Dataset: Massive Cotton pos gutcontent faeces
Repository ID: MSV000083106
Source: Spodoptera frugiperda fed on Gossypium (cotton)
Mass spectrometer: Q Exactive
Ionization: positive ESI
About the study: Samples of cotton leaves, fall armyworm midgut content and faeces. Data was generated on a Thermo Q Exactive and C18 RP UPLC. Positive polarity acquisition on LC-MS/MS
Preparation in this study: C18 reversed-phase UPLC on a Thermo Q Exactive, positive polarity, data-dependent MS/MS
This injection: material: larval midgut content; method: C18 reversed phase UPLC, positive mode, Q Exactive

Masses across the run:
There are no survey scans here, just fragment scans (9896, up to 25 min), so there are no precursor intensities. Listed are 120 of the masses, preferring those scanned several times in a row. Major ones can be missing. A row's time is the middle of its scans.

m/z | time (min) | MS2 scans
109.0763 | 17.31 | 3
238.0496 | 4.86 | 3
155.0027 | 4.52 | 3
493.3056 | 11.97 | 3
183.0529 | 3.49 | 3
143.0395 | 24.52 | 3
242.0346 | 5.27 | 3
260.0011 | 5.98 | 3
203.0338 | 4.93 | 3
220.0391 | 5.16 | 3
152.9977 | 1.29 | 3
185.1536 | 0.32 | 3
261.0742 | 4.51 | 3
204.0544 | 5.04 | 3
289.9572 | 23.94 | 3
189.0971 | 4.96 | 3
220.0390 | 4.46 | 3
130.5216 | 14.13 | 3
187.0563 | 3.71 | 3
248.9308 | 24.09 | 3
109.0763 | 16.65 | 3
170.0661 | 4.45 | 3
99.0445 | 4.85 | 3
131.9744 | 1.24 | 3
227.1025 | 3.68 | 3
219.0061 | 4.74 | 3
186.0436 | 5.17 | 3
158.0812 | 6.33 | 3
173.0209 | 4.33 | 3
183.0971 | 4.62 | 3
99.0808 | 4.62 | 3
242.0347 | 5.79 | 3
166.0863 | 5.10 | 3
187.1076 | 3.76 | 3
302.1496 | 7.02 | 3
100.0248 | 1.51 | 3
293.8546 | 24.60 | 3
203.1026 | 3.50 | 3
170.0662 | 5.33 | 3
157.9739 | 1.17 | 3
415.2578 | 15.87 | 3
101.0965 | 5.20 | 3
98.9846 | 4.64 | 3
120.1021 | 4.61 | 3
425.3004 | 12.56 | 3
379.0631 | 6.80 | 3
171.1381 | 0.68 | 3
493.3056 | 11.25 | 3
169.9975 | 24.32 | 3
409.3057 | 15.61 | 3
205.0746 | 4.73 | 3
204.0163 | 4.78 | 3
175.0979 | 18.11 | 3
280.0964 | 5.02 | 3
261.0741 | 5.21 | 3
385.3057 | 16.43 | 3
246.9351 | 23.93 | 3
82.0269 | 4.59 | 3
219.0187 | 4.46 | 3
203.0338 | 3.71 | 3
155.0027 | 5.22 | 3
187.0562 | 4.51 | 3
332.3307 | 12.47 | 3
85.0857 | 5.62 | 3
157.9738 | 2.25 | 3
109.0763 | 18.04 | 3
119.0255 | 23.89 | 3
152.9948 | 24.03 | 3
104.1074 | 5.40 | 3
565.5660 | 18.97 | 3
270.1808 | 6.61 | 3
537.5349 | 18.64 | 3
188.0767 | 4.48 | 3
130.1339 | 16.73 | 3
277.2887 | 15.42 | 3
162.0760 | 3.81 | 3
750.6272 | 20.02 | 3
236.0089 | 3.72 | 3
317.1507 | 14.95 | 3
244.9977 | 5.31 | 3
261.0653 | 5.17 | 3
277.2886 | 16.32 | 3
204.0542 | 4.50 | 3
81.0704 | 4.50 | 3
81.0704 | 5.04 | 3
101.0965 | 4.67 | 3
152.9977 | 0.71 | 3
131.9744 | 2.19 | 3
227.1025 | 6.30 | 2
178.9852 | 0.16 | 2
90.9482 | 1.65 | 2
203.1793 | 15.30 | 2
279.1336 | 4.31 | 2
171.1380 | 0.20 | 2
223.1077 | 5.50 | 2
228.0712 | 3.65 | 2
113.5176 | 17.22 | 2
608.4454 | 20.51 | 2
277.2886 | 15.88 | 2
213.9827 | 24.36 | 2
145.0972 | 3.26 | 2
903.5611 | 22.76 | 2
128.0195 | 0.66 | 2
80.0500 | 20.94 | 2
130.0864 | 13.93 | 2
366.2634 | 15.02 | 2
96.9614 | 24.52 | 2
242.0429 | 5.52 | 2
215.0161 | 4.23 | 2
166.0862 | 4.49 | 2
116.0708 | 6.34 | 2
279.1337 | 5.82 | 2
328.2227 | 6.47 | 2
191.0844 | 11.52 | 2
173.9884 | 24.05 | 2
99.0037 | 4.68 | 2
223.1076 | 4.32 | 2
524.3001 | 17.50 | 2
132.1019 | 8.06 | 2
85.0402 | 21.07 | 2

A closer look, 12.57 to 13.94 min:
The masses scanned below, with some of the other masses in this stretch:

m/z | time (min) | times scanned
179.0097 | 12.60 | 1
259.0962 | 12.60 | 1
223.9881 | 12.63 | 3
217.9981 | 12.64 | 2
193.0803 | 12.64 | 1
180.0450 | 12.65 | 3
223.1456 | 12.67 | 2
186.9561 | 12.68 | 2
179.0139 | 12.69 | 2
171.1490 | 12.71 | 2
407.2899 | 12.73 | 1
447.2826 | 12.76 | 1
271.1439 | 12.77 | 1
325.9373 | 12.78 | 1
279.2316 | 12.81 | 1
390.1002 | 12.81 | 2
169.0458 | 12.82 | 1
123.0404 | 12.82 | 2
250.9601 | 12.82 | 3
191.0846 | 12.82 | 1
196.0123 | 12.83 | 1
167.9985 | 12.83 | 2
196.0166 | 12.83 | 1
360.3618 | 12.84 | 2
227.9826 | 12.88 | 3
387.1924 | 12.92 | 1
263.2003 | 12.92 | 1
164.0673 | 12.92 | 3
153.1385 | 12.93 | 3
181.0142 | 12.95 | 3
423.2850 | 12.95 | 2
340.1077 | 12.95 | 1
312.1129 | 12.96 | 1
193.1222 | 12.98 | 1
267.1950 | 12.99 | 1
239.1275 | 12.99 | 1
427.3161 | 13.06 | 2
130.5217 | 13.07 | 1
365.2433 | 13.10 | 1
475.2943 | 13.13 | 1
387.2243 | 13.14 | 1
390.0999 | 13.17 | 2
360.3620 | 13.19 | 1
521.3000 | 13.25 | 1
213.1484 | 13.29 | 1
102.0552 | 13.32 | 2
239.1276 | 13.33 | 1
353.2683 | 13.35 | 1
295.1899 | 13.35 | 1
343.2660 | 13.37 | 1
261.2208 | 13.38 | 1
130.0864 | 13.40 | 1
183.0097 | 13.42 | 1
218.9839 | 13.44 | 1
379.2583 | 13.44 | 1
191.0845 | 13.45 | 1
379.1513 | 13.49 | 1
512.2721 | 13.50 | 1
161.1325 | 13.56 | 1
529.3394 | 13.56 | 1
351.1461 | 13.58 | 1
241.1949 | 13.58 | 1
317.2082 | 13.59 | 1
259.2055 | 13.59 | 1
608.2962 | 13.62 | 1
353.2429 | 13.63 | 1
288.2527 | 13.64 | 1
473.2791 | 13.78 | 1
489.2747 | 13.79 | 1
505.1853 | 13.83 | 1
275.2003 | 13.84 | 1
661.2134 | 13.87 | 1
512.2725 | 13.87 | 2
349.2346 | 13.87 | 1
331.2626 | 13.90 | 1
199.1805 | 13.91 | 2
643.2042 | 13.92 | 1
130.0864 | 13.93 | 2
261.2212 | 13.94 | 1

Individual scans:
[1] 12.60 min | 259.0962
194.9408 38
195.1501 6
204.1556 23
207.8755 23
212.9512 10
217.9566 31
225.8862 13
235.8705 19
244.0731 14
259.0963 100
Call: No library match. No formula scored well.

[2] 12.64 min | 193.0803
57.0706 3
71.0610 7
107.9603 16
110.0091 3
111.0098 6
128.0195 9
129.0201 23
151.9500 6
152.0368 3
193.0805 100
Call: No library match. No formula scored well.

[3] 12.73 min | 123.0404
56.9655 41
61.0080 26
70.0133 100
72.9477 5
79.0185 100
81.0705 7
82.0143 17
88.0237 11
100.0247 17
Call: Probably not a sample metabolite as such: magnesium adduct ion, MgC4H7N2O+. Confidence 0.75.

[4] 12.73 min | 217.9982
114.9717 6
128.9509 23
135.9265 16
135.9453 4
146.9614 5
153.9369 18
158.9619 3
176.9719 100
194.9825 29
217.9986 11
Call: Reads as inorganic or metal-containing ion. Confidence 0.80.

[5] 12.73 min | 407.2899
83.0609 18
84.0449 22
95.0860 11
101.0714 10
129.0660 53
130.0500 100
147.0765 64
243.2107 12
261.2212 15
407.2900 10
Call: C23H38N2O4, seen as [M+H]+: FA 18:3 amide of glutamine.
Peak assignments: m/z 83.0609 C4H7N2+; m/z 84.0449 C4H6NO+; m/z 95.0860 C7H11+; m/z 101.0714 C4H9N2O+; m/z 129.0660 C5H9N2O2+; m/z 130.0500 C5H8NO3+; m/z 147.0765 C5H11N2O3+; m/z 243.2107 C18H27+; m/z 261.2212 C18H29O+; m/z 407.2900 C23H39N2O4+ precursor

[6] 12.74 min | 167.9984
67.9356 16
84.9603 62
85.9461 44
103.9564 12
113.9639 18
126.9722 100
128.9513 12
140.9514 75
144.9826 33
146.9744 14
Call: Reads as inorganic or metal-containing ion. Confidence 0.80.

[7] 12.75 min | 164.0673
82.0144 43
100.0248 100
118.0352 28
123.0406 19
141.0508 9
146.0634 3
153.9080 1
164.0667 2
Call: Probably not a sample metabolite as such: magnesium adduct ion, MgC6H10N3O+. Confidence 0.56.

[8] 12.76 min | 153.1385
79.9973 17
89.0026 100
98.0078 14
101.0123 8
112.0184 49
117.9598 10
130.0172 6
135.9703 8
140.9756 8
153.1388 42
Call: The ion is C9H17N2+. Another ion of the same compound would help confirm this. Much of the strong signal is not assigned to this ion.

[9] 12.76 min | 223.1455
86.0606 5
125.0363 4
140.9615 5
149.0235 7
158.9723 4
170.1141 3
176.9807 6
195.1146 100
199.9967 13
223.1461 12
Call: Tentative composition C10H24O3P+. The call may need more than this one scan. Confidence 0.83.
Structure candidates for C10H23O3P [M+H]+, most likely first: ethoxy(octyl)phosphinic acid, CCCCCCCCP(=O)(O)OCC: 0.17; none of these: 0.83
Peak assignments: m/z 125.0363 C3H10O3P+; m/z 195.1146 C8H20O3P+; m/z 223.1461 C10H24O3P+ precursor

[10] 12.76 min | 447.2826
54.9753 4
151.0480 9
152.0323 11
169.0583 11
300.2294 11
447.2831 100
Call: Likely formula C23H40N2O5 ([M+Na]+, ion C23H40N2NaO5+). Confidence 0.71.
Peak assignments: m/z 151.0480 C5H8N2NaO2+; m/z 152.0323 C5H7NNaO3+; m/z 169.0583 C5H10N2NaO3+; m/z 300.2294 C18H31NNaO+; m/z 447.2831 C23H40N2NaO5+ precursor

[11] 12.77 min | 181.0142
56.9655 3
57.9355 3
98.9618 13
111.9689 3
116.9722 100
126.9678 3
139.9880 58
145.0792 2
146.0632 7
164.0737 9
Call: Reads as inorganic or metal-containing ion. Confidence 0.80.

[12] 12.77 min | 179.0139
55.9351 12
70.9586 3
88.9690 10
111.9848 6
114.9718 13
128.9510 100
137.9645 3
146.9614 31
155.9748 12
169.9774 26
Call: Reads as inorganic or metal-containing ion. Confidence 0.80.

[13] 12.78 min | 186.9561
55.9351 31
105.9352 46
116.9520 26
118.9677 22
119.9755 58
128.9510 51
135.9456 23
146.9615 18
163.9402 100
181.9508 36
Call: Reads as inorganic or metal-containing ion. Confidence 0.80.

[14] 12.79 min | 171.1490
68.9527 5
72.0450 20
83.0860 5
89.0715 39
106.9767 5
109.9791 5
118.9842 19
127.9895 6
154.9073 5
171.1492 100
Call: [M+H]+ of C9H18N2O, probably 3-Cyclohexyl-1,1-dimethylurea, CN(C)C(=O)NC1CCCCC1. Confidence 0.72.
Structure candidates for C9H18N2O [M+H]+, most likely first: 3-Cyclohexyl-1,1-dimethylurea, CN(C)C(=O)NC1CCCCC1: 0.72; none of these: 0.28
Peak assignments: m/z 72.0450 C3H6NO+; m/z 83.0860 C6H11+ from *C1CCCCC1; m/z 89.0715 C3H9N2O+; m/z 171.1492 C9H19N2O+ precursor

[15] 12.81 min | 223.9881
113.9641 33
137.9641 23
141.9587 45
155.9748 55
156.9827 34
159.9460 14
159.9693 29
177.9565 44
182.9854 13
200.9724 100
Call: Reads as inorganic or metal-containing ion. Confidence 0.80.

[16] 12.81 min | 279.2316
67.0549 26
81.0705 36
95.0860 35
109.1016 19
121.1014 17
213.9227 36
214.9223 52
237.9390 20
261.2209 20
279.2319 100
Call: The ion is C18H31O2+. Confidence 1.00.
Peak assignments: m/z 67.0549 C5H7+; m/z 81.0705 C6H9+; m/z 95.0860 C7H11+; m/z 109.1016 C8H13+; m/z 121.1014 C9H13+; m/z 261.2209 C18H29O+; m/z 279.2319 C18H31O2+ precursor

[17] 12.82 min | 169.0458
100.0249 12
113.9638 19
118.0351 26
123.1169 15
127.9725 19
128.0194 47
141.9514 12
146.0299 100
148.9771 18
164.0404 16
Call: Probably not a sample metabolite as such: magnesium adduct ion, MgC5H9N2O3+. A better scan would help confirm this. Confidence 0.91.

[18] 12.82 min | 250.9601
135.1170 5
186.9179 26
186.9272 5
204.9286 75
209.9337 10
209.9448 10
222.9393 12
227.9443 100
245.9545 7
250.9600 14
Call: Reads as inorganic or metal-containing ion. Confidence 0.80.

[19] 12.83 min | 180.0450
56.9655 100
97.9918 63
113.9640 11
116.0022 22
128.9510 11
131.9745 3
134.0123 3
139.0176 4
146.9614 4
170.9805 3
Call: Probably not a sample metabolite as such: calcium adduct ion, CaC6H10N3O+. Confidence 0.94.

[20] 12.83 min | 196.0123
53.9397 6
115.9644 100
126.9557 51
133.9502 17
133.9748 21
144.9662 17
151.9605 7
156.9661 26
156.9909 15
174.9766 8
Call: Reads as inorganic or metal-containing ion. Confidence 0.80.

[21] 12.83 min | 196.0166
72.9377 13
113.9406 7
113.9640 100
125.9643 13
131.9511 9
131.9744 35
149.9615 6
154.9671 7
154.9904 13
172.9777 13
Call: Reads as inorganic or metal-containing ion. Confidence 0.80.

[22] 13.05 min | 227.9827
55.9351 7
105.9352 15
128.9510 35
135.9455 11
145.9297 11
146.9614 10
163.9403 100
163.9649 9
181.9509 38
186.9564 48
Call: Reads as inorganic or metal-containing ion. Confidence 0.80.

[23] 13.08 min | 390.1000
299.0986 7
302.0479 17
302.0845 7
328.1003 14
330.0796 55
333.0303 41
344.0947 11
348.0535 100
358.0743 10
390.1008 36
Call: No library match. Ranked ion formulas (unconfirmed): C19H20NO6S+, score 0.70. The first would be C19H19NO6S as [M+H]+. Under C19H20NO6S+: peaks explained: 358.0743 C18H16NO5S+, 348.0535 C16H14NO6S+, 344.0947 C18H18NO4S+, 330.0796 C17H16NO4S+, 328.1003 C18H18NO3S+, 302.0845 C16H16NO3S+, 302.0479 C15H12NO4S+. Neutral losses: C3H6 to 348.0535, CH2O2 to 344.0947, C2H4O2 to 330.0796.

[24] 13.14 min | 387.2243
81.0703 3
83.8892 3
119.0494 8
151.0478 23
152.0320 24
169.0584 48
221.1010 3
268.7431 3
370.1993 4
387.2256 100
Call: Tentative composition C20H32N2NaO4+. Confidence 0.55.
Peak assignments: m/z 81.0703 C6H9+; m/z 119.0494 C8H7O+; m/z 151.0478 C5H8N2NaO2+; m/z 152.0320 C5H7NNaO3+; m/z 169.0584 C5H10N2NaO3+; m/z 370.1993 C20H29NNaO4+; m/z 387.2256 C20H32N2NaO4+ precursor

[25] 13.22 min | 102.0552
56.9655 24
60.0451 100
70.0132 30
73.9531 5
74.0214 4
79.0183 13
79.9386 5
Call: The ion is C4H8NO2+. Confidence 0.99.
Peak assignments: m/z 60.0451 C2H6NO+

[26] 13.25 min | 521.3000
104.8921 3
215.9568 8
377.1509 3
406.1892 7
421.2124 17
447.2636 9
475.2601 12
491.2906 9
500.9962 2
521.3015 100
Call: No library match. No formula scored well. Neutral losses: CH2O to 491.2906, C2H6O to 475.2601.

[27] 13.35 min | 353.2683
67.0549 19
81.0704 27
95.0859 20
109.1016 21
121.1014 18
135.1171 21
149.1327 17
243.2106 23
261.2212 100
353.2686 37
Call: A weak lead: MG 18:3, C21H36O4, [M+H]+. Confidence 0.51.
Peak assignments: m/z 67.0549 C5H7+; m/z 81.0704 C6H9+; m/z 95.0859 C7H11+; m/z 109.1016 C8H13+; m/z 121.1014 C9H13+; m/z 135.1171 C10H15+; m/z 149.1327 C11H17+; m/z 243.2106 C18H27+; m/z 261.2212 C18H29O+; m/z 353.2686 C21H37O4+ precursor

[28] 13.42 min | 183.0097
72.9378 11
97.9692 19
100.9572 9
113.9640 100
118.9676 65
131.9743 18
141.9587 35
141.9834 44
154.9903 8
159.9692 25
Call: Reads as inorganic or metal-containing ion. Confidence 0.80.

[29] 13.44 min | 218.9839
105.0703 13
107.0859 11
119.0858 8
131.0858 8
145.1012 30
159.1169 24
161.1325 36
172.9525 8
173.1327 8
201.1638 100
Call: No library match. No formula scored well.

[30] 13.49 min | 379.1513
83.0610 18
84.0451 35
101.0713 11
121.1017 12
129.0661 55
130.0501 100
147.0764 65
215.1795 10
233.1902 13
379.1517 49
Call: Tentative composition C18H23N2O7+. Confidence 0.69.
Peak assignments: m/z 83.0610 C4H7N2+; m/z 84.0451 C4H6NO+; m/z 101.0713 C4H9N2O+; m/z 121.1017 C9H13+; m/z 129.0661 C5H9N2O2+; m/z 130.0501 C5H8NO3+; m/z 147.0764 C5H11N2O3+; m/z 215.1795 C16H23+; m/z 379.1517 C18H23N2O7+ precursor

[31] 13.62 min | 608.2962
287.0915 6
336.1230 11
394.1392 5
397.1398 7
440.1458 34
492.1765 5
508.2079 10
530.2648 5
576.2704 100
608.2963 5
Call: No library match. Ranked ion formulas (unconfirmed): C33H42N3O8+, score 0.16. Neutral losses: CH4O to 576.2704.

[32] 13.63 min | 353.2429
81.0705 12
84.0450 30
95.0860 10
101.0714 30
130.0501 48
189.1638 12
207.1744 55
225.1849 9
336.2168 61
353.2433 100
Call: Likely formula C19H32N2O4 ([M+H]+, ion C19H33N2O4+). Confidence 0.72.
Peak assignments: m/z 81.0705 C6H9+; m/z 84.0450 C4H6NO+; m/z 95.0860 C7H11+; m/z 101.0714 C4H9N2O+; m/z 130.0501 C5H8NO3+; m/z 189.1638 C14H21+; m/z 207.1744 C14H23O+; m/z 225.1849 C14H25O2+; m/z 336.2168 C19H30NO4+; m/z 353.2433 C19H33N2O4+ precursor

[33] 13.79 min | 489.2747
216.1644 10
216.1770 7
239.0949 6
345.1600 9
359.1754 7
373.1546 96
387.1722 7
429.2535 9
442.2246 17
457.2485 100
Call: Tentative composition C30H37N2O4+. Confidence 0.55.
Peak assignments: m/z 345.1600 C22H21N2O2+; m/z 359.1754 C23H23N2O2+; m/z 373.1546 C23H21N2O3+; m/z 387.1722 C24H23N2O3+; m/z 429.2535 C28H33N2O2+; m/z 442.2246 C28H30N2O3+•; m/z 457.2485 C29H33N2O3+

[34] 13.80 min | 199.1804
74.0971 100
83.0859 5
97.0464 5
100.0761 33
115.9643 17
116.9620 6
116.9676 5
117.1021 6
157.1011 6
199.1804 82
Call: Likely formula C11H22N2O ([M+H]+, ion C11H23N2O+). Confidence 0.90.
Structure candidates for C11H22N2O [M+H]+, most likely first: 3-cyclohexyl-1,1-diethylurea, CCN(CC)C(=O)NC1CCCCC1: 0.19; none of these: 0.81
Peak assignments: m/z 74.0971 C4H12N+; m/z 83.0859 C6H11+; m/z 100.0761 C5H10NO+; m/z 117.1021 C5H13N2O+; m/z 199.1804 C11H23N2O+ precursor

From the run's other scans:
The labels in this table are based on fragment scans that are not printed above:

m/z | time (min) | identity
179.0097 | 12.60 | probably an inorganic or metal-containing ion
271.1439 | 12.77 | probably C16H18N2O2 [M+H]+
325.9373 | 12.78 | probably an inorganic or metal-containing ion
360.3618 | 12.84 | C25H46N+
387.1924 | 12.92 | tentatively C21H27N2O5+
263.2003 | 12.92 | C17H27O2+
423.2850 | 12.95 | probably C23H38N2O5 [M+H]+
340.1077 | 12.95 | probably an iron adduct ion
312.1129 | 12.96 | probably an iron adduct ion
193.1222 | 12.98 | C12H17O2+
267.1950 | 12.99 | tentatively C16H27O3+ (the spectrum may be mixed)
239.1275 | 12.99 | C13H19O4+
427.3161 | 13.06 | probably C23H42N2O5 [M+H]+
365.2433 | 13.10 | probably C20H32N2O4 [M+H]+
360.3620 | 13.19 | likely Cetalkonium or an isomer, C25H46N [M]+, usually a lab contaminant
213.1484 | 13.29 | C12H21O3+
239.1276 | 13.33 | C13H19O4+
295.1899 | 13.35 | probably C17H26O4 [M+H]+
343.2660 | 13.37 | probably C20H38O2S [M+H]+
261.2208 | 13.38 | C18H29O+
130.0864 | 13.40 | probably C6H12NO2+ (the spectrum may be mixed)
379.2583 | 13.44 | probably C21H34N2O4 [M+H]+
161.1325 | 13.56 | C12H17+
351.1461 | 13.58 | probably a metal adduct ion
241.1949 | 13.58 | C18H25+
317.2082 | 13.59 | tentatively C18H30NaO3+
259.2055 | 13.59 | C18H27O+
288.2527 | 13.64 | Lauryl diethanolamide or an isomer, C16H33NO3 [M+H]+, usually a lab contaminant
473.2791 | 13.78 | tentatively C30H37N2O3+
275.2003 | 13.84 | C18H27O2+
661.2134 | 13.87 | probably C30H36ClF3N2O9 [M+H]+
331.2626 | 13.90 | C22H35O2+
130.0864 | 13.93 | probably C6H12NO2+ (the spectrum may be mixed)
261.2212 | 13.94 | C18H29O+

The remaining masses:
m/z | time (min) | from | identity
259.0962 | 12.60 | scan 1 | not assigned
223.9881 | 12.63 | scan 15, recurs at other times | probably an inorganic or metal-containing ion (perhaps background, or a peak's tail)
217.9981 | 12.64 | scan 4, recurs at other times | probably an inorganic or metal-containing ion (perhaps background, or a peak's tail)
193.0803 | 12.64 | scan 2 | not assigned
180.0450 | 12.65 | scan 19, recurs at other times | probably a calcium adduct ion (perhaps background, or a peak's tail)
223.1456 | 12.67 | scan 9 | tentatively C10H24O3P+
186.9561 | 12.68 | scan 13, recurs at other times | probably an inorganic or metal-containing ion (perhaps background, or a peak's tail)
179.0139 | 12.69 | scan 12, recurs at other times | probably an inorganic or metal-containing ion (perhaps background, or a peak's tail)
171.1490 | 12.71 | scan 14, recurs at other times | likely 3-Cyclohexyl-1,1-dimethylurea, C9H18N2O [M+H]+ (perhaps background, or a peak's tail)
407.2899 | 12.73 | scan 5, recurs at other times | putatively FA 18:3 amide of glutamine, C23H38N2O4 [M+H]+ (perhaps background, or a peak's tail)
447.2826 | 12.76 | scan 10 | probably C23H40N2O5 [M+Na]+
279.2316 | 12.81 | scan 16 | C18H31O2+
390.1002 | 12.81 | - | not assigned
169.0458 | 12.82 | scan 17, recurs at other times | probably a magnesium adduct ion (perhaps background, or a peak's tail)
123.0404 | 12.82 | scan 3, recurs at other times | probably a magnesium adduct ion (perhaps background, or a peak's tail)
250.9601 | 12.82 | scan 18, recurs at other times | probably an inorganic or metal-containing ion (perhaps background, or a peak's tail)
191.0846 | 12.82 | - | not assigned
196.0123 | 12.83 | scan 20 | probably an inorganic or metal-containing ion
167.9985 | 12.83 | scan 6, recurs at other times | probably an inorganic or metal-containing ion (perhaps background, or a peak's tail)
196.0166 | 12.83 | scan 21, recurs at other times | probably an inorganic or metal-containing ion (perhaps background, or a peak's tail)
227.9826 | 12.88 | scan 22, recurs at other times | probably an inorganic or metal-containing ion (perhaps background, or a peak's tail)
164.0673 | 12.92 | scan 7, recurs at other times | probably a magnesium adduct ion (perhaps background, or a peak's tail)
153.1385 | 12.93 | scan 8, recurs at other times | probably C9H17N2+ (the spectrum may be mixed) (perhaps background, or a peak's tail)
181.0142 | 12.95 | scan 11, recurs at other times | probably an inorganic or metal-containing ion (perhaps background, or a peak's tail)
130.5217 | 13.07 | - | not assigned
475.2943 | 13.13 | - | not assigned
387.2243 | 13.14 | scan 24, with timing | probably [M+Na]+ of the molecule that gives 365.2433 (C20H32N2O4)
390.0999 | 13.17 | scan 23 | not assigned
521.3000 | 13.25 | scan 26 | not assigned
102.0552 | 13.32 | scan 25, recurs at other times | C4H8NO2+ (perhaps background, or a peak's tail)
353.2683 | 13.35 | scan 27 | tentatively MG 18:3, C21H36O4 [M+H]+
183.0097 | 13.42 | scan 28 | probably an inorganic or metal-containing ion
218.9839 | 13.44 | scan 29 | not assigned
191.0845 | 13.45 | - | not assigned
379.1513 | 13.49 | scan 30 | tentatively C18H23N2O7+
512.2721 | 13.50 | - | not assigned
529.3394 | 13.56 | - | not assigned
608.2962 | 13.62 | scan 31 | not assigned
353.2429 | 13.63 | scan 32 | probably C19H32N2O4 [M+H]+
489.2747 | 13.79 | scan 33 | tentatively C30H37N2O4+
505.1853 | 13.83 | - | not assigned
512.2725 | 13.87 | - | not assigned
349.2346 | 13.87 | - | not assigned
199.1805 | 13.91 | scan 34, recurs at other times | probably C11H22N2O [M+H]+ (perhaps background, or a peak's tail)
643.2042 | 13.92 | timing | probably [M+H-H2O]+ of the molecule that gives 661.2134 (C30H36ClF3N2O9)

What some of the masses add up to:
- At 13.10 min, 2 masses probably come from one molecule, C20H32N2O4: 365.2433 [M+H]+ and 387.2243 [M+Na]+.
- At 13.87 min, 2 masses probably come from one molecule, C30H36ClF3N2O9: 661.2134 [M+H]+ and 643.2042 [M+H-H2O]+.